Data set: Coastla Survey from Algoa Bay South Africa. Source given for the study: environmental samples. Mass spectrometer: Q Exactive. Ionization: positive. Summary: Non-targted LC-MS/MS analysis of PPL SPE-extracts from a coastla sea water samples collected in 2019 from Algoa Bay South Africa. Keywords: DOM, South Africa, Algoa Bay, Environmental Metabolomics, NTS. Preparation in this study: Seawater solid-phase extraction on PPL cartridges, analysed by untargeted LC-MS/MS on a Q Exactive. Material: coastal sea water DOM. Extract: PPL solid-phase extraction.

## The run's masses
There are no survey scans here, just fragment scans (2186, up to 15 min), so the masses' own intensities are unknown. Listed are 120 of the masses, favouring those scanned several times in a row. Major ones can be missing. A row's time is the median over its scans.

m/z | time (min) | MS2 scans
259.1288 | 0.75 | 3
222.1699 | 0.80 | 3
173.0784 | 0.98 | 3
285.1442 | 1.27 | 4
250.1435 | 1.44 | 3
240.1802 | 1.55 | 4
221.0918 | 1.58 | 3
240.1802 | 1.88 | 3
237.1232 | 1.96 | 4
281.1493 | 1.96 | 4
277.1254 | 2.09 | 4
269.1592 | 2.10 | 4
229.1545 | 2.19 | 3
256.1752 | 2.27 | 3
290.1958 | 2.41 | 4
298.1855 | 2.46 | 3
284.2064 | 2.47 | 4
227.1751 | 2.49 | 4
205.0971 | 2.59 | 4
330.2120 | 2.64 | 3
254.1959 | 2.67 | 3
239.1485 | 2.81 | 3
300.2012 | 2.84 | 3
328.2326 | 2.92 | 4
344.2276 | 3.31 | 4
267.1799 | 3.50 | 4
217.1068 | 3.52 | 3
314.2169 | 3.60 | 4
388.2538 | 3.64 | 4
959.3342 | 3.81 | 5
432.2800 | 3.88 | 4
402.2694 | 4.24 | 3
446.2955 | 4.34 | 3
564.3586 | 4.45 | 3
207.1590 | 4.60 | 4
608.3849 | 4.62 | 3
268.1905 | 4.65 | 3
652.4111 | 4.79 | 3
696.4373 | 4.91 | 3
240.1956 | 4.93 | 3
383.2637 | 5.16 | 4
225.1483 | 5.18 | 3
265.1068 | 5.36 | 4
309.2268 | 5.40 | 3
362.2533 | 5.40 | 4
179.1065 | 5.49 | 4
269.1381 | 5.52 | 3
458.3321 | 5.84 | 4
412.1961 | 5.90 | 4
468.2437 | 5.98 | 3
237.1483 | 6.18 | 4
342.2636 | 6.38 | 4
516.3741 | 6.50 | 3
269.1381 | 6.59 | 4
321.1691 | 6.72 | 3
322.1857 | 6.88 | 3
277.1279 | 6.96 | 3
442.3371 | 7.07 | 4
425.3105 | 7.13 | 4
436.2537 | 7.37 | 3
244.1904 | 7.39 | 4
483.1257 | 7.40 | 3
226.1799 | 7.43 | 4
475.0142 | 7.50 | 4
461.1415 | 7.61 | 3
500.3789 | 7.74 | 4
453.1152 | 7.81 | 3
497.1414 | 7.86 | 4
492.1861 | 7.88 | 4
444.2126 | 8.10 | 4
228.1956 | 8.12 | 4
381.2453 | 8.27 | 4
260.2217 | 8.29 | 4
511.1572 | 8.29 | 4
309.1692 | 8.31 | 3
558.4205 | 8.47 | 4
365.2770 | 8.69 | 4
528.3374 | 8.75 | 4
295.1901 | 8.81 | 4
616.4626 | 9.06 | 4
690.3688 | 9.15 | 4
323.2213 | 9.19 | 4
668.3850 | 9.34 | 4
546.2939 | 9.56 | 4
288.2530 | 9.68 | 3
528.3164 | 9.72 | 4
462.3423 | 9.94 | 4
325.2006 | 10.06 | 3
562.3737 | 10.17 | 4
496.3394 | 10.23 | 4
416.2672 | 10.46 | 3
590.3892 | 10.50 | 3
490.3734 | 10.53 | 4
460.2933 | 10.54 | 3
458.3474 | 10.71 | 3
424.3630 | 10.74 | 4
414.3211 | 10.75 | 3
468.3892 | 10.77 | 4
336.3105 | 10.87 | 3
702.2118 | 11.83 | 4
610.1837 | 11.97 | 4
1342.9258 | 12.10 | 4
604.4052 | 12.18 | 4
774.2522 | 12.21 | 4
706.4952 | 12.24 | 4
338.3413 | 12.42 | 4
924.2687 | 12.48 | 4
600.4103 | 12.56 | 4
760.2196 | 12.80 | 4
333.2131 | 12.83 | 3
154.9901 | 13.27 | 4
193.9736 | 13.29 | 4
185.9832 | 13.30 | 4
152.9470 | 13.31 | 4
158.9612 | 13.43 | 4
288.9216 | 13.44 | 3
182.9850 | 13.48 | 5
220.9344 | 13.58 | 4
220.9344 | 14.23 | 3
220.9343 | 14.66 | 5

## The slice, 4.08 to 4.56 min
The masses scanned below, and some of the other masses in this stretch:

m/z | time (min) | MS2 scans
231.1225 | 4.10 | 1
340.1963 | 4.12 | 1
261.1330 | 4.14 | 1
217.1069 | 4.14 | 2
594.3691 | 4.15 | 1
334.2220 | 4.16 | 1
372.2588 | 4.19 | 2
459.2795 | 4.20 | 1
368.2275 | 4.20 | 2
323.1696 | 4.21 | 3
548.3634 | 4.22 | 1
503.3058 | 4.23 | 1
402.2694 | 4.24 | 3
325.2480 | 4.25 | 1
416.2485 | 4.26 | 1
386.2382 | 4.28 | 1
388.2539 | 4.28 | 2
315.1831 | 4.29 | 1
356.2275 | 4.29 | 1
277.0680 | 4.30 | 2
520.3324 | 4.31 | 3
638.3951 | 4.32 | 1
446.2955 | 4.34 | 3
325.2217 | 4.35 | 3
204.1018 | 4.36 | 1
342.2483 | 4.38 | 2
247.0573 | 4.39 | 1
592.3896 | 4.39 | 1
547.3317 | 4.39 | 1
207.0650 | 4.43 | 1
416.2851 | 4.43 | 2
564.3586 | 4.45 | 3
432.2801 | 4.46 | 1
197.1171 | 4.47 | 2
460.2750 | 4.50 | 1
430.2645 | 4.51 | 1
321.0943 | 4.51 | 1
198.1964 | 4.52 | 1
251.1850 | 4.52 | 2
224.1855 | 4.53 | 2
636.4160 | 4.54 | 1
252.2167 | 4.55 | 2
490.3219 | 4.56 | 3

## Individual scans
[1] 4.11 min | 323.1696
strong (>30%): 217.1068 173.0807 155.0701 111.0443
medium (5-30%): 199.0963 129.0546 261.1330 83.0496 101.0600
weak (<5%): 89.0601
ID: Ion formula C14H27O8+; adduct and structure open. (p = 0.98).
Peak formulas, by exact mass:
- 83.0496 C5H7O+
- 101.0600 C5H9O2+
- 111.0443 C6H7O2+
- 129.0546 C6H9O3+ (C8H18O5 lost)
- 155.0701 C8H11O3+
- 173.0807 C8H13O4+ (C6H14O4 lost)
- 217.1068 C10H17O5+ (C4H10O3 lost)
- 261.1330 C12H21O6+ (C2H6O2 lost)

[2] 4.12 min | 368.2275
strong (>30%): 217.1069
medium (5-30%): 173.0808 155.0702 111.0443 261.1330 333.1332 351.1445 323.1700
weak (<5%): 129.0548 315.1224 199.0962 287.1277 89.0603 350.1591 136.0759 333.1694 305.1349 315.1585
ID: Ion formula C16H34NO8+; adduct and structure open. Much of the strong signal is not assigned to this ion.

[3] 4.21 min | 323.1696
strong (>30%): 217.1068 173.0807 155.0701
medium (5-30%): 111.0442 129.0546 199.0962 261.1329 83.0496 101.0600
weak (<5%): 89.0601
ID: Ion formula C14H27O8+; adduct and structure open. (p = 0.98). Likely class: Fatty Acyls.
Peak formulas, by exact mass:
- 83.0496 C5H7O+
- 101.0600 C5H9O2+
- 111.0442 C6H7O2+
- 129.0546 C6H9O3+ (C8H18O5 lost)
- 155.0701 C8H11O3+
- 173.0807 C8H13O4+ (C6H14O4 lost)
- 217.1068 C10H17O5+ (C4H10O3 lost)
- 261.1329 C12H21O6+ (C2H6O2 lost)

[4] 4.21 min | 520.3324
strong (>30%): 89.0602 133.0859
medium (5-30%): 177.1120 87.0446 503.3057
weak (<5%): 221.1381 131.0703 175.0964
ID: Putatively undecaethylene glycol (C22H46O12, [M+NH4]+): OCCOCCOCCOCCOCCOCCOCCOCCOCCOCCOCCO.
Peak formulas, by exact mass:
- 87.0446 C4H7O2+
- 89.0602 C4H9O2+ (*CCOCCO)
- 131.0703 C6H11O3+
- 133.0859 C6H13O3+ (*CCOCCOCCO)
- 175.0964 C8H15O4+
- 177.1120 C8H17O4+ (*CCOCCOCCOCCO)
- 221.1381 C10H21O5+ (*CCOCCOCCOCCOCCO)
- 503.3057 C22H47O12+ (NH3 lost)

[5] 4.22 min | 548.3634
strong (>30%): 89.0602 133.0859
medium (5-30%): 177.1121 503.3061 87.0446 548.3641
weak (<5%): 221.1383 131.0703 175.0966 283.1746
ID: Likely formula C24H50O12 ([M+NH4]+, ion C24H54NO12+). (p = 0.95).
Candidates for C24H50O12 [M+NH4]+, with the chance of each:
- CCOCCOCCOCCOCCOCCOCCOCCOCCOCCOCCOCCO (in silico): 13%
- none of these: 87%
Peak formulas, by exact mass:
- 87.0446 C4H7O2+
- 89.0602 C4H9O2+
- 133.0859 C6H13O3+
- 177.1121 C8H17O4+
- 221.1383 C10H21O5+
- 503.3061 C22H47O12+ (C2H7N lost)
- 548.3641 C24H54NO12+ (precursor)

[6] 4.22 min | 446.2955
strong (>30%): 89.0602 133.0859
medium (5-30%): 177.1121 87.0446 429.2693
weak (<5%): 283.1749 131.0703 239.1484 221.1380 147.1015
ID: Likely formula C19H40O10 ([M+NH4]+, ion C19H44NO10+). (p = 0.99).
Candidates for C19H40O10 [M+NH4]+, with the chance of each:
- CC(O)COCCOCCOCCOCCOCCOCCOCCOCCO: 27%
- CC(CO)OCCOCCOCCOCCOCCOCCOCCOCCO (in silico): 9%
- nonaethylene glycol monomethyl ether, COCCOCCOCCOCCOCCOCCOCCOCCOCCO: 7%
- OCCCOCCOCCOCCOCCOCCOCCOCCOCCO (in silico): 4%
- none of these: 53%
Peak formulas, by exact mass:
- 87.0446 C4H7O2+
- 89.0602 C4H9O2+
- 133.0859 C6H13O3+
- 177.1121 C8H17O4+
- 429.2693 C19H41O10+ (NH3 lost)

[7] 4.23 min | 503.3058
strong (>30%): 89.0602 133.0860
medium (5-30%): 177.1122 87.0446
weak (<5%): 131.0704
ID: Comes out with scan 4, and the two masses fit one molecule, C22H46O12, as [M+NH4]+ there and [M+H]+ here. [M+H]+ of undecaethylene glycol (C22H46O12); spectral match. O(CCOCCOCCOCCOCCO)CCOCCOCCOCCOCCOCCO.
Peak formulas, by exact mass:
- 87.0446 C4H7O2+
- 89.0602 C4H9O2+ (*CCOCCO)
- 131.0704 C6H11O3+
- 133.0860 C6H13O3+ (*CCOCCOCCO)
- 177.1122 C8H17O4+ (*CCOCCOCCOCCO)

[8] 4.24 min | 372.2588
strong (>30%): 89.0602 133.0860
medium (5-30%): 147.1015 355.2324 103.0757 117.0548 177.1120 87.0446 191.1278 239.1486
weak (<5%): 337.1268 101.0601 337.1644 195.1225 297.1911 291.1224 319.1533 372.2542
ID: Likely formula C16H34O8 ([M+NH4]+, ion C16H38NO8+). (p = 0.98). Likely class: Organooxygen compounds.
Peak formulas, by exact mass:
- 87.0446 C4H7O2+
- 89.0602 C4H9O2+
- 103.0757 C5H11O2+
- 117.0548 C5H9O3+
- 133.0860 C6H13O3+
- 147.1015 C7H15O3+
- 177.1120 C8H17O4+
- 191.1278 C9H19O4+
- 239.1486 C10H23O6+ (C6H15NO2 lost)
- 355.2324 C16H35O8+ (NH3 lost)

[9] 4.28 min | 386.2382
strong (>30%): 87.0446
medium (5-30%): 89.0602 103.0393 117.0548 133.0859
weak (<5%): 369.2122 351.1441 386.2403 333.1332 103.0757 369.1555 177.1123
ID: Likely formula C16H32O9 ([M+NH4]+, ion C16H36NO9+). (p = 0.99).
Candidates for C16H32O9 [M+NH4]+, with the chance of each:
- CC(=O)OCCOCCOCCOCCOCCOCCOCCO (in silico): 7%
- COC(=O)CCOCCOCCOCCOCCOCCOCCO: 3%
- none of these: 90%
Peak formulas, by exact mass:
- 87.0446 C4H7O2+
- 89.0602 C4H9O2+
- 103.0393 C4H7O3+
- 117.0548 C5H9O3+
- 133.0859 C6H13O3+
- 369.2122 C16H33O9+ (NH3 lost)
- 386.2403 C16H36NO9+ (precursor)

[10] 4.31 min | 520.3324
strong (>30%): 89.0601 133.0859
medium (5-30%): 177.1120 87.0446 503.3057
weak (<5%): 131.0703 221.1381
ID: Neutral formula C22H46O12 ([M+NH4]+); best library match undecaethylene glycol, SMILES O(CCOCCOCCOCCO)CCOCCOCCOCCOCCOCCOCCO.
Peak formulas, by exact mass:
- 87.0446 C4H7O2+
- 89.0601 C4H9O2+ (*CCOCCO)
- 131.0703 C6H11O3+
- 133.0859 C6H13O3+ (*CCOCCOCCO)
- 177.1120 C8H17O4+ (*CCOCCOCCOCCO)
- 221.1381 C10H21O5+ (*CCOCCOCCOCCOCCO)
- 503.3057 C22H47O12+ (NH3 lost)

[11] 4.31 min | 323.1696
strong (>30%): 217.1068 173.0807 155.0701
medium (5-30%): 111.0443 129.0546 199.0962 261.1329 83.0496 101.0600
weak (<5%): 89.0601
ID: Ion formula C14H27O8+; adduct and structure open. (p = 0.98). Likely class: Fatty Acyls.
Peak formulas, by exact mass:
- 83.0496 C5H7O+
- 101.0600 C5H9O2+
- 111.0443 C6H7O2+
- 129.0546 C6H9O3+ (C8H18O5 lost)
- 155.0701 C8H11O3+
- 173.0807 C8H13O4+ (C6H14O4 lost)
- 217.1068 C10H17O5+ (C4H10O3 lost)
- 261.1329 C12H21O6+ (C2H6O2 lost)

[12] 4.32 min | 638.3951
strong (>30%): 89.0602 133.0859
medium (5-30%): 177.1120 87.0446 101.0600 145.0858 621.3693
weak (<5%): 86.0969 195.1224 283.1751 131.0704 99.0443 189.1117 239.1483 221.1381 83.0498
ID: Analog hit: HO-PEG13-OH | OCCOCCOCCOCCOCCOCCOCCOCCOCCOCCOCCOCCOCCO | [M+NH4]+ | delta +30.0106 | +CH2O. That gives C27H56O15 ([M+NH4]+). The scaffold is a hypothesis.
Peak formulas, by exact mass:
- 87.0446 C4H7O2+
- 89.0602 C4H9O2+
- 133.0859 C6H13O3+
- 177.1120 C8H17O4+
- 221.1381 C10H21O5+

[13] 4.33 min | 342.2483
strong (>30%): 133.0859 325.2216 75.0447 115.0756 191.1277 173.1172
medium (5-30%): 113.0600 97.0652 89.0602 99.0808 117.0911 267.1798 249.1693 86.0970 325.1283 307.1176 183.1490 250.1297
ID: Likely formula C15H32O7 ([M+NH4]+, ion C15H36NO7+). (p = 0.97).
Candidates for C15H32O7 [M+NH4]+, with the chance of each:
- CC(O)COCC(COCC(C)OCC(C)O)OCC(C)O: 12%
- none of these: 88%
Peak formulas, by exact mass:
- 75.0447 C3H7O2+
- 89.0602 C4H9O2+
- 97.0652 C6H9O+
- 99.0808 C6H11O+
- 113.0600 C6H9O2+
- 115.0756 C6H11O2+
- 117.0911 C6H13O2+
- 133.0859 C6H13O3+
- 173.1172 C9H17O3+
- 249.1693 C12H25O5+

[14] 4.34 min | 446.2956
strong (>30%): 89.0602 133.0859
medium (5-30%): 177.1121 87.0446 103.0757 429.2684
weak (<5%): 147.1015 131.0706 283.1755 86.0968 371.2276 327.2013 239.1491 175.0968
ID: Likely formula C19H40O10 ([M+NH4]+, ion C19H44NO10+). (p = 0.99). Likely class: Organooxygen compounds.
Candidates for C19H40O10 [M+NH4]+, with the chance of each:
- CC(O)COCCOCCOCCOCCOCCOCCOCCOCCO: 27%
- CC(CO)OCCOCCOCCOCCOCCOCCOCCOCCO (in silico): 9%
- nonaethylene glycol monomethyl ether, COCCOCCOCCOCCOCCOCCOCCOCCOCCO: 7%
- OCCCOCCOCCOCCOCCOCCOCCOCCOCCO (in silico): 4%
- none of these: 53%
Peak formulas, by exact mass:
- 87.0446 C4H7O2+
- 89.0602 C4H9O2+
- 103.0757 C5H11O2+
- 131.0706 C6H11O3+
- 133.0859 C6H13O3+
- 147.1015 C7H15O3+
- 177.1121 C8H17O4+

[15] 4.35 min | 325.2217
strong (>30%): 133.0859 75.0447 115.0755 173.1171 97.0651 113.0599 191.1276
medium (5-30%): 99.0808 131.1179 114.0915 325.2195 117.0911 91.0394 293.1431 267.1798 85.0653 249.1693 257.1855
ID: Appears at about the same time as scan 13, and together they fit one molecule, C15H32O7, as [M+NH4]+ there and [M+H]+ here. The ion is then C15H33O7+.
Candidates for C15H32O7 [M+H]+, with the chance of each:
- CC(O)COCC(COCC(C)OCC(C)O)OCC(C)O: 10%
- none of these: 90%
Peak formulas, by exact mass:
- 75.0447 C3H7O2+
- 85.0653 C5H9O+
- 91.0394 C3H7O3+
- 97.0651 C6H9O+
- 99.0808 C6H11O+
- 113.0599 C6H9O2+
- 115.0755 C6H11O2+
- 117.0911 C6H13O2+
- 133.0859 C6H13O3+ (C9H20O4 lost)
- 173.1171 C9H17O3+
- 191.1276 C9H19O4+ (C6H14O3 lost)
- 249.1693 C12H25O5+ (C3H8O2 lost)
- 267.1798 C12H27O6+ (C3H6O lost)
- 325.2195 C15H33O7+ (precursor)

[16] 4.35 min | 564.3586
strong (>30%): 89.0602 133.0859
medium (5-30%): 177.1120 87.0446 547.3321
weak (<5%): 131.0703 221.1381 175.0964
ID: [M+NH4]+ of dodecaethylene glycol (C24H50O13); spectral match. C(COCCOCCOCCOCCOCCOCCOCCOCCO)OCCOCCOCCO.
Peak formulas, by exact mass:
- 87.0446 C4H7O2+
- 89.0602 C4H9O2+ (*CCOCCO)
- 131.0703 C6H11O3+
- 133.0859 C6H13O3+ (*CCOCCOCCO)
- 175.0964 C8H15O4+
- 177.1120 C8H17O4+ (*CCOCCOCCOCCO)
- 221.1381 C10H21O5+ (*CCOCCOCCOCCOCCO)
- 547.3321 C24H51O13+ (NH3 lost)

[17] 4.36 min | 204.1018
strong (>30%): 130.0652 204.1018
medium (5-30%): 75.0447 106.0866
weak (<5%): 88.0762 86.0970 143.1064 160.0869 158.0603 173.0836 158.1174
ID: Ion formula C12H14NO2+; adduct and structure open. (p = 0.99).
Peak formulas, by exact mass:
- 75.0447 C3H7O2+ (C9H7N lost)
- 88.0762 C4H10NO+ (C8H4O lost)
- 130.0652 C9H8N+ (C3H6O2 lost)
- 204.1018 C12H14NO2+ (precursor)

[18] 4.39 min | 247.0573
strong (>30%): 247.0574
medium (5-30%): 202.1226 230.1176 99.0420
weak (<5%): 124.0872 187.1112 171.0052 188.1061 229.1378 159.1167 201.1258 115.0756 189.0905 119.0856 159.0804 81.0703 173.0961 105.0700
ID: Small ions: 119.0856 C9H11+, 105.0700 C8H9+, 81.0703 C6H9+. No formula scored well. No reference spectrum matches.

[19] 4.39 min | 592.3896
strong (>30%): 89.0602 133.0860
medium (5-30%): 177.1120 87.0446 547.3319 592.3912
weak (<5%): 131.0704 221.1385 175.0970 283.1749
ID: [M+NH4]+ of C26H54O13; a weak lead is OCCOCCOCCOCCOCCOCCCCOCCOCCOCCOCCOCCOCCO or something close to it. (p = 0.50). Likely class: Organooxygen compounds.
Peak formulas, by exact mass:
- 87.0446 C4H7O2+
- 89.0602 C4H9O2+
- 131.0704 C6H11O3+
- 133.0860 C6H13O3+
- 177.1120 C8H17O4+
- 547.3319 C24H51O13+ (C2H7N lost)
- 592.3912 C26H58NO13+ (precursor)

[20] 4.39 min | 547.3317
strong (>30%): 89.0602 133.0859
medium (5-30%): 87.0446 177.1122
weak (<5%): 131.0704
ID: Elutes with scan 16, and together they fit one molecule, C24H50O13, as [M+NH4]+ there and [M+H]+ here. Likely dodecaethylene glycol, OCCOCCOCCOCCOCCOCCOCCOCCOCCOCCOCCOCCO (C24H50O13, [M+H]+). (p = 0.84).
Candidates for C24H50O13 [M+H]+, with the chance of each:
- dodecaethylene glycol, OCCOCCOCCOCCOCCOCCOCCOCCOCCOCCOCCOCCO: 84%
- none of these: 16%
Peak formulas, by exact mass:
- 87.0446 C4H7O2+
- 89.0602 C4H9O2+ (*CCOCCO)
- 133.0859 C6H13O3+ (*CCOCCOCCO)
- 177.1122 C8H17O4+ (*CCOCCOCCOCCO)

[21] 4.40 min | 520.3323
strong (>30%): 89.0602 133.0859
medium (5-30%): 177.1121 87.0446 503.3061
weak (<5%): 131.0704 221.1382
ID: Level 2: undecaethylene glycol | C22H46O12 | [M+NH4]+ | OCCOCCOCCOCCOCCOCCOCCOCCOCCOCCOCCO.
Peak formulas, by exact mass:
- 87.0446 C4H7O2+
- 89.0602 C4H9O2+ (*CCOCCO)
- 131.0704 C6H11O3+
- 133.0859 C6H13O3+ (*CCOCCOCCO)
- 177.1121 C8H17O4+ (*CCOCCOCCOCCO)
- 221.1382 C10H21O5+ (*CCOCCOCCOCCOCCO)
- 503.3061 C22H47O12+ (NH3 lost)

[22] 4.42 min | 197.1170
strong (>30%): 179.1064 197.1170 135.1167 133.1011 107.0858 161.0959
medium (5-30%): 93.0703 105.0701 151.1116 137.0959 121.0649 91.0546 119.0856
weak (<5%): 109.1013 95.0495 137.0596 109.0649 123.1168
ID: Neutral formula C11H16O3 ([M+H]+); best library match Loliolide, SMILES CC1(C)CC(O)CC2(C)OC(=O)C=C12.
Peak formulas, by exact mass:
- 91.0546 C7H7+ (C4H10O3 lost)
- 93.0703 C7H9+ (C4H8O3 lost)
- 95.0495 C6H7O+ (C5H10O2 lost)
- 105.0701 C8H9+ (C3H8O3 lost)
- 107.0858 C8H11+ (C3H6O3 lost)
- 109.0649 C7H9O+ (C4H8O2 lost)
- 109.1013 C8H13+ (C3H4O3 lost)
- 119.0856 C9H11+ (C2H6O3 lost)
- 121.0649 C8H9O+ (C3H8O2 lost)
- 123.1168 C9H15+ (C2H2O3 lost)
- 133.1011 C10H13+ (CH2O2 + H2O lost)
- 135.1167 C10H15+ (CH2O3 lost)
- 137.0596 C8H9O2+ (C3H8O lost)
- 137.0959 C9H13O+ (C2H4O2 lost)
- 151.1116 C10H15O+ (CH2O2 lost)
- 161.0959 C11H13O+ (2 H2O lost)
- 179.1064 C11H15O2+ (H2O lost)
- 197.1170 C11H17O3+ (precursor)

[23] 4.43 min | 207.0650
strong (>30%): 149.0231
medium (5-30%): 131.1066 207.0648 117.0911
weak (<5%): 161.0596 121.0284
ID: Ion formula C11H11O4+; adduct and structure open. (p = 0.97).
Peak formulas, by exact mass:
- 149.0231 C8H5O3+ (C3H6O lost)
- 207.0648 C11H11O4+ (precursor)

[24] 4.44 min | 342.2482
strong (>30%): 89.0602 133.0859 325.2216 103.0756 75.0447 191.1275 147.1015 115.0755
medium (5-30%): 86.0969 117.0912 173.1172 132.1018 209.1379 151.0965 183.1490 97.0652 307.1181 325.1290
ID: Ion formula C15H36NO7+; adduct and structure open. (p = 0.94).
Peak formulas, by exact mass:
- 75.0447 C3H7O2+
- 89.0602 C4H9O2+
- 97.0652 C6H9O+
- 103.0756 C5H11O2+
- 115.0755 C6H11O2+
- 117.0912 C6H13O2+
- 133.0859 C6H13O3+
- 147.1015 C7H15O3+
- 151.0965 C6H15O4+ (C9H21NO3 lost)
- 173.1172 C9H17O3+
- 209.1379 C9H21O5+ (C6H15NO2 lost)

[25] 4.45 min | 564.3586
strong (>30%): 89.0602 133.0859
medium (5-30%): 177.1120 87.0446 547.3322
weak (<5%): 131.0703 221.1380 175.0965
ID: [M+NH4]+, C24H50O13, OCCOCCOCCOCCOCCOCCOCCOCCOCCOCCOCCOCCO, dodecaethylene glycol [level 2].
Peak formulas, by exact mass:
- 87.0446 C4H7O2+
- 89.0602 C4H9O2+ (*CCOCCO)
- 131.0703 C6H11O3+
- 133.0859 C6H13O3+ (*CCOCCOCCO)
- 175.0965 C8H15O4+
- 177.1120 C8H17O4+ (*CCOCCOCCOCCO)
- 221.1380 C10H21O5+ (*CCOCCOCCOCCOCCO)
- 547.3322 C24H51O13+ (NH3 lost)

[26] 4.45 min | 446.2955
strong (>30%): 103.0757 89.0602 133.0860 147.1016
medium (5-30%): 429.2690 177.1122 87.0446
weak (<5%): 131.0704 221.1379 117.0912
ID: Likely formula C19H40O10 ([M+NH4]+, ion C19H44NO10+). (p = 0.98).
Candidates for C19H40O10 [M+NH4]+, with the chance of each:
- nonaethylene glycol monomethyl ether, COCCOCCOCCOCCOCCOCCOCCOCCOCCO: 50%
- none of these: 50%
Peak formulas, by exact mass:
- 87.0446 C4H7O2+
- 89.0602 C4H9O2+
- 103.0757 C5H11O2+
- 133.0860 C6H13O3+
- 147.1016 C7H15O3+
- 177.1122 C8H17O4+
- 429.2690 C19H41O10+ (NH3 lost)

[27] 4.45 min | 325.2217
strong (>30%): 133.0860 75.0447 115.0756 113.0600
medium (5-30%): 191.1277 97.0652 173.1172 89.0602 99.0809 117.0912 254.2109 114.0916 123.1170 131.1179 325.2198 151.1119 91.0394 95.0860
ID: Elutes with scan 13, and the two masses fit one molecule, C15H32O7, as [M+NH4]+ there and [M+H]+ here. So this ion is probably C15H33O7+.
Candidates for C15H32O7 [M+H]+, with the chance of each:
- CC(O)COCC(COCC(C)OCC(C)O)OCC(C)O: 10%
- none of these: 90%
Peak formulas, by exact mass:
- 75.0447 C3H7O2+
- 89.0602 C4H9O2+
- 91.0394 C3H7O3+
- 95.0860 C7H11+
- 97.0652 C6H9O+
- 99.0809 C6H11O+
- 113.0600 C6H9O2+
- 115.0756 C6H11O2+
- 117.0912 C6H13O2+
- 123.1170 C9H15+
- 133.0860 C6H13O3+ (C9H20O4 lost)
- 151.1119 C10H15O+
- 173.1172 C9H17O3+
- 191.1277 C9H19O4+ (C6H14O3 lost)
- 325.2198 C15H33O7+ (precursor)

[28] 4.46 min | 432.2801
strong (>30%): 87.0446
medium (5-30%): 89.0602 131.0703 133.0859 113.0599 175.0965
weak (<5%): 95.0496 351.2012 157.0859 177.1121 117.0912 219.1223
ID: Likely Nonaethylene glycol, OCCOCCOCCOCCOCCOCCOCCOCCOCCO (C18H38O10, [M+NH4]+). (p = 0.79).
Candidates for C18H38O10 [M+NH4]+, with the chance of each:
- Nonaethylene glycol, OCCOCCOCCOCCOCCOCCOCCOCCOCCO: 79%
- none of these: 21%
Peak formulas, by exact mass:
- 87.0446 C4H7O2+
- 89.0602 C4H9O2+ (*CCOCCO)
- 95.0496 C6H7O+
- 113.0599 C6H9O2+
- 131.0703 C6H11O3+
- 133.0859 C6H13O3+ (*CCOCCOCCO)
- 175.0965 C8H15O4+
- 351.2012 C16H31O8+

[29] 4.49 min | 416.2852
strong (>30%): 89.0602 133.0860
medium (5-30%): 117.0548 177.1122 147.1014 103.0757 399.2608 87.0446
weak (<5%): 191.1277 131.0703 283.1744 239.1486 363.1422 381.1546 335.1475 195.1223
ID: Likely formula C18H38O9 ([M+NH4]+, ion C18H42NO9+). (p = 0.97).
Candidates for C18H38O9 [M+NH4]+, with the chance of each:
- CC(O)COC(C)COCCOCCOCCOCCOCCOCCO (in silico): 13%
- COCCOCCOCCOCCOCCOCCOCCOCCCO: 5%
- COCCOCCOCCOCCOCCOCCOCCOCCOC: 5%
- CC(CO)OCC(C)OCCOCCOCCOCCOCCOCCO (in silico): 3%
- none of these: 74%
Peak formulas, by exact mass:
- 87.0446 C4H7O2+
- 89.0602 C4H9O2+
- 103.0757 C5H11O2+
- 117.0548 C5H9O3+
- 133.0860 C6H13O3+
- 147.1014 C7H15O3+
- 177.1122 C8H17O4+
- 191.1277 C9H19O4+
- 399.2608 C18H39O9+ (NH3 lost)

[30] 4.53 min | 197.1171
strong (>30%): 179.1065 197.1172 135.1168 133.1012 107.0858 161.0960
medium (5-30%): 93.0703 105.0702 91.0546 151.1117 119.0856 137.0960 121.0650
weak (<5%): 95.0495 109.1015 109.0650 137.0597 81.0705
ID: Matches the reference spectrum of Loliolide. Formula C11H16O3, ion [M+H]+, structure CC1(C)CC(O)CC2(C)OC(=O)C=C12.
Peak formulas, by exact mass:
- 81.0705 C6H9+ (C5H8O3 lost)
- 91.0546 C7H7+ (C4H10O3 lost)
- 93.0703 C7H9+ (C4H8O3 lost)
- 95.0495 C6H7O+ (C5H10O2 lost)
- 105.0702 C8H9+ (C3H8O3 lost)
- 107.0858 C8H11+ (C3H6O3 lost)
- 109.0650 C7H9O+ (C4H8O2 lost)
- 109.1015 C8H13+ (C3H4O3 lost)
- 119.0856 C9H11+ (C2H6O3 lost)
- 121.0650 C8H9O+ (C3H8O2 lost)
- 133.1012 C10H13+ (CH2O2 + H2O lost)
- 135.1168 C10H15+ (CH2O3 lost)
- 137.0597 C8H9O2+ (C3H8O lost)
- 137.0960 C9H13O+ (C2H4O2 lost)
- 151.1117 C10H15O+ (CH2O2 lost)
- 161.0960 C11H13O+ (2 H2O lost)
- 179.1065 C11H15O2+ (H2O lost)
- 197.1172 C11H17O3+ (precursor)

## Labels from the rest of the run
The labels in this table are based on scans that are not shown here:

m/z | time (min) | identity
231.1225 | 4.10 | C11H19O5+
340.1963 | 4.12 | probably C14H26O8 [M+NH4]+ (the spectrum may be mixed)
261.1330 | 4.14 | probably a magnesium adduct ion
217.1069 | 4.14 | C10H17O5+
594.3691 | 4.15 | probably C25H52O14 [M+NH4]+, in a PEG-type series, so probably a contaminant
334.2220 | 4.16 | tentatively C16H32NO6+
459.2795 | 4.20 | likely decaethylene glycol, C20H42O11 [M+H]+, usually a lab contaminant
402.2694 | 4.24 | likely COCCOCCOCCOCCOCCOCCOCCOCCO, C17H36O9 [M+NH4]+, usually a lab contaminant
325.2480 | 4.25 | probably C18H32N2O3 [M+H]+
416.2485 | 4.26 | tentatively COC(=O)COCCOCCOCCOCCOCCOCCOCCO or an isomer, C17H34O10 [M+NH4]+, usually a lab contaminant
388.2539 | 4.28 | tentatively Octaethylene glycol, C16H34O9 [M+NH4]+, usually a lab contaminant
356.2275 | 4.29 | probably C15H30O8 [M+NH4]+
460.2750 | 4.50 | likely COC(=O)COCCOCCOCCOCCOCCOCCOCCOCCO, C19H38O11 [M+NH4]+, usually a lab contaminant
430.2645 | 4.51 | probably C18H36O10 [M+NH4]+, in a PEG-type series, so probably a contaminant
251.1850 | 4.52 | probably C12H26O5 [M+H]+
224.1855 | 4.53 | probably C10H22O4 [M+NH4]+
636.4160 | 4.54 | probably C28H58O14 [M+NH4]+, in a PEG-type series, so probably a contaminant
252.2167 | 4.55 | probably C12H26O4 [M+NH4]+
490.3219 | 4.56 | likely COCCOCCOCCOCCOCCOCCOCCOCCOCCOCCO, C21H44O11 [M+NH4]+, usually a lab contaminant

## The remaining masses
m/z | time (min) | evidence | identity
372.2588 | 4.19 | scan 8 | probably C16H34O8 [M+NH4]+, in a PEG-type series, so probably a contaminant
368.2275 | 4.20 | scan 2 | probably C16H34NO8+ (the spectrum may be mixed)
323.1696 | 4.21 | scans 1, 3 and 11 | C14H27O8+
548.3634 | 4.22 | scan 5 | probably C24H50O12 [M+NH4]+, in a PEG-type series, so probably a contaminant
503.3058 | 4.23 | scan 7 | putatively undecaethylene glycol, C22H46O12 [M+H]+, usually a lab contaminant
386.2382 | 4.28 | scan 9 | probably C16H32O9 [M+NH4]+, in a PEG-type series, so probably a contaminant
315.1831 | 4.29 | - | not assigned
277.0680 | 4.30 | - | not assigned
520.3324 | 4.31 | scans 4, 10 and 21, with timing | probably [M+NH4]+ of the molecule that gives 503.3058 (putatively undecaethylene glycol), usually a lab contaminant
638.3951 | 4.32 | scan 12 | probably C27H56O15 [M+NH4]+, in a PEG-type series, so probably a contaminant
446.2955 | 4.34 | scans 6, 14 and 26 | probably C19H40O10 [M+NH4]+, in a PEG-type series, so probably a contaminant
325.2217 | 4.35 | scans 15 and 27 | probably C15H32O7 [M+H]+
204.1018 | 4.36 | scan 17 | C12H14NO2+
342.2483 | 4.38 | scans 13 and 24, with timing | probably [M+NH4]+ of the molecule that gives 325.2217 (C15H32O7)
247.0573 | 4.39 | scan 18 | not assigned
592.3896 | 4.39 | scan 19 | tentatively OCCOCCOCCOCCOCCOCCCCOCCOCCOCCOCCOCCOCCO or an isomer, C26H54O13 [M+NH4]+, usually a lab contaminant
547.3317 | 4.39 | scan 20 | likely dodecaethylene glycol, C24H50O13 [M+H]+, usually a lab contaminant
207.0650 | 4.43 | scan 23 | C11H11O4+
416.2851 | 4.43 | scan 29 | probably C18H38O9 [M+NH4]+, in a PEG-type series, so probably a contaminant
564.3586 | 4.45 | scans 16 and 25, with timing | probably [M+NH4]+ of the molecule that gives 547.3317 (likely dodecaethylene glycol), usually a lab contaminant
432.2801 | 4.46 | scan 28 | likely Nonaethylene glycol, C18H38O10 [M+NH4]+, usually a lab contaminant
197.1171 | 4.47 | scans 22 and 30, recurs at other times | putatively Loliolide, C11H16O3 [M+H]+ (perhaps background, or a peak's tail)
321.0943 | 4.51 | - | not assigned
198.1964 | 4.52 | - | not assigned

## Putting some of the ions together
- At 4.23 min, 2 masses probably come from one molecule, putatively undecaethylene glycol (C22H46O12), usually a lab contaminant: 503.3058 [M+H]+ and 520.3324 [M+NH4]+.
- At 4.35 min, 2 masses probably come from one molecule, C15H32O7: 325.2217 [M+H]+ and 342.2483 [M+NH4]+.
- At 4.39 min, 2 masses probably come from one molecule, likely dodecaethylene glycol (C24H50O13), usually a lab contaminant: 547.3317 [M+H]+ and 564.3586 [M+NH4]+.